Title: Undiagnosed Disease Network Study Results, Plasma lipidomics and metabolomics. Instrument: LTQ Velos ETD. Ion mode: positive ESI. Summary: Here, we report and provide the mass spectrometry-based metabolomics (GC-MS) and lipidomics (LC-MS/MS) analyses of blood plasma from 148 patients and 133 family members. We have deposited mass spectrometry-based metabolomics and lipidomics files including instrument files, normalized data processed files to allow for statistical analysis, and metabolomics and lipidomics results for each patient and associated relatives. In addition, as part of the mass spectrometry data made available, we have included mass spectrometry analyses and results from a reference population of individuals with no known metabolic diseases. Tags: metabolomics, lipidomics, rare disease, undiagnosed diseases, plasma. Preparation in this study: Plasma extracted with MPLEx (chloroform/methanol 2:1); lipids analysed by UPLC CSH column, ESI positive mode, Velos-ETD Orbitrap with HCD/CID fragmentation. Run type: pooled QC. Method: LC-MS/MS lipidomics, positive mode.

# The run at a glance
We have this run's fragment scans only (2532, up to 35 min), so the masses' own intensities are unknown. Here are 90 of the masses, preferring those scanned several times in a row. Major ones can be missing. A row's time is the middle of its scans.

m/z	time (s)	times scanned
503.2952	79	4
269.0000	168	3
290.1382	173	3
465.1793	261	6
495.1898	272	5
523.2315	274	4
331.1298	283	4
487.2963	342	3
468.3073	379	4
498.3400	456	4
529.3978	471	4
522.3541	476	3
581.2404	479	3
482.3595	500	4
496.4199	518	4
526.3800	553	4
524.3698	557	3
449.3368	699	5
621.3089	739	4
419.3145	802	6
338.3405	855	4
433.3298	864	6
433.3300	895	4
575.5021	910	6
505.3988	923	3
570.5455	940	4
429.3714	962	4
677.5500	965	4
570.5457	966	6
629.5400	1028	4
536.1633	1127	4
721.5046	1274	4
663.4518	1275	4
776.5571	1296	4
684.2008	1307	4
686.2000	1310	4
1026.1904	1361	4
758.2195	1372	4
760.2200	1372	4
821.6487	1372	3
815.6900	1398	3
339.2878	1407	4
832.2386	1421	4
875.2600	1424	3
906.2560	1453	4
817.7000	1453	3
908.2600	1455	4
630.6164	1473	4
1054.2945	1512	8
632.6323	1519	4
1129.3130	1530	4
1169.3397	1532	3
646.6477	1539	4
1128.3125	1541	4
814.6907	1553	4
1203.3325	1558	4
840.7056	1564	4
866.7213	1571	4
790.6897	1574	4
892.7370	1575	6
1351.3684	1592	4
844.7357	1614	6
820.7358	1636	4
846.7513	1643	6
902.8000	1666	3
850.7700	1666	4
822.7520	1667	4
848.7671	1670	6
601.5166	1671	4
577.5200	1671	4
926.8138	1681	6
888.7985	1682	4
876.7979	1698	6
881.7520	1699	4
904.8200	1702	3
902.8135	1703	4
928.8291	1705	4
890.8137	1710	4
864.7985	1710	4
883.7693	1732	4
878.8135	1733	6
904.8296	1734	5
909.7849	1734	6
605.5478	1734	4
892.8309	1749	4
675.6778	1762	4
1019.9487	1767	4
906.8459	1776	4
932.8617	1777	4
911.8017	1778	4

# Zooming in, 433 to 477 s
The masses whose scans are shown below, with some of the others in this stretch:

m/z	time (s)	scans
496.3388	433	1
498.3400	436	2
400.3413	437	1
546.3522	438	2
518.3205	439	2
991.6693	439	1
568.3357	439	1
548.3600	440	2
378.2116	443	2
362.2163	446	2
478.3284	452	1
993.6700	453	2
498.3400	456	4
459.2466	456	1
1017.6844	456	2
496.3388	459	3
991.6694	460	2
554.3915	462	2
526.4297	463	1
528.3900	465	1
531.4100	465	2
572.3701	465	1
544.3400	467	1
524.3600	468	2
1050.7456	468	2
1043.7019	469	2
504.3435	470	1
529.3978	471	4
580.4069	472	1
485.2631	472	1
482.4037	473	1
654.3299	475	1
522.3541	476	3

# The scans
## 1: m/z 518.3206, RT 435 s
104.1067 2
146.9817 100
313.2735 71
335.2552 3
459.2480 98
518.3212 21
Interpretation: A weak lead: LPC 16:0, C24H50NO7P, [M+Na]+. Confidence 0.64.
Annotated peaks:
  146.9817 = C2H5NaO4P+
  313.2735 = C19H37O3+
  459.2480 = C21H41NaO7P+ (C3H9N lost)
  518.3212 = precursor

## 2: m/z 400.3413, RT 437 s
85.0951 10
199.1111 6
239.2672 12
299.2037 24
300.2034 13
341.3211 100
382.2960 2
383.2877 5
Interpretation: Tentative composition C23H46NO4+.

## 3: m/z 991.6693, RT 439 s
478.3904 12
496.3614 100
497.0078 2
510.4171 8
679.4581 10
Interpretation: Tentative composition C48H101N2O14P2+. This scan alone may not settle the call. Confidence 0.70.
Annotated peaks:
  496.3614 = C28H50NO6+

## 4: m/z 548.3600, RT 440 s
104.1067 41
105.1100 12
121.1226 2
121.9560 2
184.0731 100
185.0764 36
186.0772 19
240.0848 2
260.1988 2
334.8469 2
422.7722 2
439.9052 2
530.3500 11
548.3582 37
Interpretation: A weak lead: LPC 20:3, C28H52NO7P, [M+H]+. What was isolated is the M+2 isotope of that ion. Confidence 0.61.

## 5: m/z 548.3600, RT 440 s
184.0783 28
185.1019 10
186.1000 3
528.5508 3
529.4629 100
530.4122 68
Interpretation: Composition C28H53NO7P+; not identified further. What was isolated is the M+2 isotope of that ion.

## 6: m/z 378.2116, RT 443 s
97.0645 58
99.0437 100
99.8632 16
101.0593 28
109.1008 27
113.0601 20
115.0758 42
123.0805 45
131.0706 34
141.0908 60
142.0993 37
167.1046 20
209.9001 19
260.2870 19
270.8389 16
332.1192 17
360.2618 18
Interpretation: Tentative composition C17H32NO8+. This spectrum alone may not be enough to confirm it. Confidence 0.63.
Annotated peaks:
  97.0645 = C6H9O+
  99.0437 = C5H7O2+
  101.0593 = C5H9O2+
  109.1008 = C8H13+
  113.0601 = C6H9O2+
  115.0758 = C6H11O2+
  123.0805 = C8H11O+
  131.0706 = C6H11O3+
  141.0908 = C8H13O2+

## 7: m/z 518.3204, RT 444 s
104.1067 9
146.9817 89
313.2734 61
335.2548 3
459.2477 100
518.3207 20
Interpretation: A weak lead: LPC 16:0, C24H50NO7P, [M+Na]+. Confidence 0.64.
Annotated peaks:
  104.1067 = C5H14NO+
  146.9817 = C2H5NaO4P+
  313.2734 = C19H37O3+
  459.2477 = C21H41NaO7P+ (C3H9N lost)
  518.3207 = precursor

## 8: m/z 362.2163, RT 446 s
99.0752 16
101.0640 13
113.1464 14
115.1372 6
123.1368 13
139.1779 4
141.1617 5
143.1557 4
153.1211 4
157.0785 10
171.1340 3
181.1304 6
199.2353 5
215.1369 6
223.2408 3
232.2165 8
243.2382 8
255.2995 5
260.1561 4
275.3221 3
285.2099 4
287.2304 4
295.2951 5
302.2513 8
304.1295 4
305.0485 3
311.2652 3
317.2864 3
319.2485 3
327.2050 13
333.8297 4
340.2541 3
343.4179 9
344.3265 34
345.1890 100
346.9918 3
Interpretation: Composition C17H32NO7+; not identified further. This scan alone may not settle the call.

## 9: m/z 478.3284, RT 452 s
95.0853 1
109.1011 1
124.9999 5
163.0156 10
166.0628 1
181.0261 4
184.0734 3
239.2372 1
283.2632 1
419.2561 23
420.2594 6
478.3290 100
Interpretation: Probably LPC O-16:2, C24H48NO6P, as [M+H]+. Confidence 0.74.
Annotated peaks:
  124.9999 = C2H6O4P+
  163.0156 = C5H8O4P+
  181.0261 = C5H10O5P+
  184.0734 = C5H15NO4P+
  239.2372 = C16H31O+
  283.2632 = C18H35O2+
  419.2561 = C21H40O6P+ (C3H9N lost)
  478.3290 = precursor

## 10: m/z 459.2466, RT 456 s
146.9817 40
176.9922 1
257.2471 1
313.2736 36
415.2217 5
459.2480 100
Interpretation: Tentatively C=COP(=O)(O)OCC(O)COC(=O)CCCCCCCCCCCCCCC or a related isomer (C21H41O7P, [M+Na]+). Confidence 0.51. Likely class: Glycerophospholipids.
Annotated peaks:
  146.9817 = C2H5NaO4P+
  313.2736 = C19H37O3+
  459.2480 = precursor
Candidates for C21H41O7P [M+Na]+, with the chance of each:
  25% C=COP(=O)(O)OCC(O)COC(=O)CCCCCCCCCCCCCCC
  10% CCCCCCCCCCCCCCCC(=O)OCC(O)COP1(=O)OCCO1 (in silico)
  65% something else

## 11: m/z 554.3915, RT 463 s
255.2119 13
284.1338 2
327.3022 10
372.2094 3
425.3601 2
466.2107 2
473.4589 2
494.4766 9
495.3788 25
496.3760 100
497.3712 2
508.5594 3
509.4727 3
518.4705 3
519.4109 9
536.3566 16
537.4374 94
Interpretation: Tentative composition C26H57N3O7P+. This scan alone may not settle the call.

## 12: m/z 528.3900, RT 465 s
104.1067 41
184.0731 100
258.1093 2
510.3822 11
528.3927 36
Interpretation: Low-mass fragments fit 104.1067 C5H14NO+. Possible markers: 104.1067 (choline). Tentative formulas, best first: C28H55N3O4P+ 0.10. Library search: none.

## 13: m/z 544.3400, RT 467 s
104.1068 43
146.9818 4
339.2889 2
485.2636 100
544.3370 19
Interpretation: Probably LPC 20:4, C28H50NO7P, as [M+H]+. Confidence 0.87.
Annotated peaks:
  104.1068 = C5H14NO+
  485.2636 = C25H42O7P+ (C3H9N lost)
  544.3370 = precursor

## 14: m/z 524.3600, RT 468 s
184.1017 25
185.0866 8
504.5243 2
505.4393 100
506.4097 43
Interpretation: Tentative composition C26H53NO7P+. What was isolated is the M+2 isotope of that ion.

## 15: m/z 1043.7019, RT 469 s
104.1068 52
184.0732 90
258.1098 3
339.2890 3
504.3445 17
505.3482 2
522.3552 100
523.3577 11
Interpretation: Composition C52H105N2O14P2+; not identified further. Confidence 0.99.
Annotated peaks:
  104.1068 = C5H14NO+
  184.0732 = C5H15NO4P+

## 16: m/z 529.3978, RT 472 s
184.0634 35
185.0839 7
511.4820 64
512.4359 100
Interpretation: Tentative composition C32H53N2O4+. This scan alone may not settle the call. Much of the strong signal is not assigned to this ion.

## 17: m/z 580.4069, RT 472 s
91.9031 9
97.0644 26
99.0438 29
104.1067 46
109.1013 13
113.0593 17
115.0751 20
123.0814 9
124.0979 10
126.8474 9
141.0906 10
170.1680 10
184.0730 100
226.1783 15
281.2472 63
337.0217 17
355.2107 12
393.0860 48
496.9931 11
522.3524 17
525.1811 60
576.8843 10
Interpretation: Tentative composition C28H59N3O7P+. This scan alone may not settle the call. Confidence 0.72.
Annotated peaks:
  97.0644 = C6H9O+
  99.0438 = C5H7O2+
  104.1067 = C5H14NO+
  109.1013 = C8H13+
  113.0593 = C6H9O2+
  115.0751 = C6H11O2+
  141.0906 = C8H13O2+
  184.0730 = C5H15NO4P+
  281.2472 = C18H33O2+
  522.3524 = C26H53NO7P+ (C2H6N2 lost)

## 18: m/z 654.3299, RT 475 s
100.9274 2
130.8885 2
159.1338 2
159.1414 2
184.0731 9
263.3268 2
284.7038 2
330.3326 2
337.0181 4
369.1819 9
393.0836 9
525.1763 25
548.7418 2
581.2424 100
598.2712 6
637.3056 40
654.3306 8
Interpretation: Tentative composition C33H54NO8P2+. Confidence 0.58.
Annotated peaks:
  184.0731 = C5H15NO4P+
  369.1819 = C19H30O5P+
  393.0836 = C15H23O8P2+
  581.2424 = C29H43O8P2+ (C4H11N lost)
  637.3056 = C33H51O8P2+ (NH3 lost)
  654.3306 = precursor
Candidates for C33H50O8P2 [M+NH4]+, with the chance of each:
  33% CC(C)(C)c1ccc(OP2(=O)OCC3(CO2)COP(=O)(Oc2ccc(C(C)(C)C)cc2C(C)(C)C)OC3)c(C(C)(C)C)c1
  67% something else

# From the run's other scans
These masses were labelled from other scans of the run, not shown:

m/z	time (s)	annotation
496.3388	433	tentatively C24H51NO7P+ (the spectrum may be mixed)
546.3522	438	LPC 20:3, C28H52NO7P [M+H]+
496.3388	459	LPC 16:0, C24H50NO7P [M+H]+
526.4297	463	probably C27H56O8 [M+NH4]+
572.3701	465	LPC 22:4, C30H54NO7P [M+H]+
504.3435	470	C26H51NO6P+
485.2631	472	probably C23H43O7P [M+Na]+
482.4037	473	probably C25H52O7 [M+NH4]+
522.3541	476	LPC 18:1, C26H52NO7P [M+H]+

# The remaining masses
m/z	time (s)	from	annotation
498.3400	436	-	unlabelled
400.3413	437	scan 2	tentatively C23H46NO4+
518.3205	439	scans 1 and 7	tentatively LPC 16:0, C24H50NO7P [M+Na]+
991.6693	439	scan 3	tentatively C48H101N2O14P2+
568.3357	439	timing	probably [M+Na]+ of the molecule that gives 546.3522 (LPC 20:3)
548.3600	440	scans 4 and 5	perhaps an isotope peak of C28H53NO7P+
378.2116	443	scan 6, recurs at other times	tentatively C17H32NO8+ (perhaps background, or a peak's tail)
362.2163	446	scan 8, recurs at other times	probably C17H32NO7+ (perhaps background, or a peak's tail)
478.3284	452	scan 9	likely LPC O-16:2, C24H48NO6P [M+H]+
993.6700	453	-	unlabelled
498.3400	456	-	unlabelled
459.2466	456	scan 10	tentatively C=COP(=O)(O)OCC(O)COC(=O)CCCCCCCCCCCCCCC or an isomer, C21H41O7P [M+Na]+
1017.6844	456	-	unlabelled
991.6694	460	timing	probably [2M+H]+ of the molecule that gives 496.3388 (LPC 16:0)
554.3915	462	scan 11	tentatively C26H57N3O7P+
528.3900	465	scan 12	unlabelled
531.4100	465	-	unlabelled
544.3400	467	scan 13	likely LPC 20:4, C28H50NO7P [M+H]+
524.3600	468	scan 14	perhaps an isotope peak of C26H53NO7P+
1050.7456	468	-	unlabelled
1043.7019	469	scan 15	C52H105N2O14P2+
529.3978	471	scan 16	tentatively C32H53N2O4+ (the spectrum may be mixed)
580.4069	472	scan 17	tentatively C28H59N3O7P+
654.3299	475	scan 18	tentatively C33H54NO8P2+

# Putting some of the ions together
- At 438 s, 2 masses probably come from one molecule, LPC 20:3 (C28H52NO7P): 546.3522 [M+H]+ and 568.3357 [M+Na]+.
- At 459 s, 2 masses probably come from one molecule, LPC 16:0 (C24H50NO7P): 496.3388 [M+H]+ and 991.6694 [2M+H]+.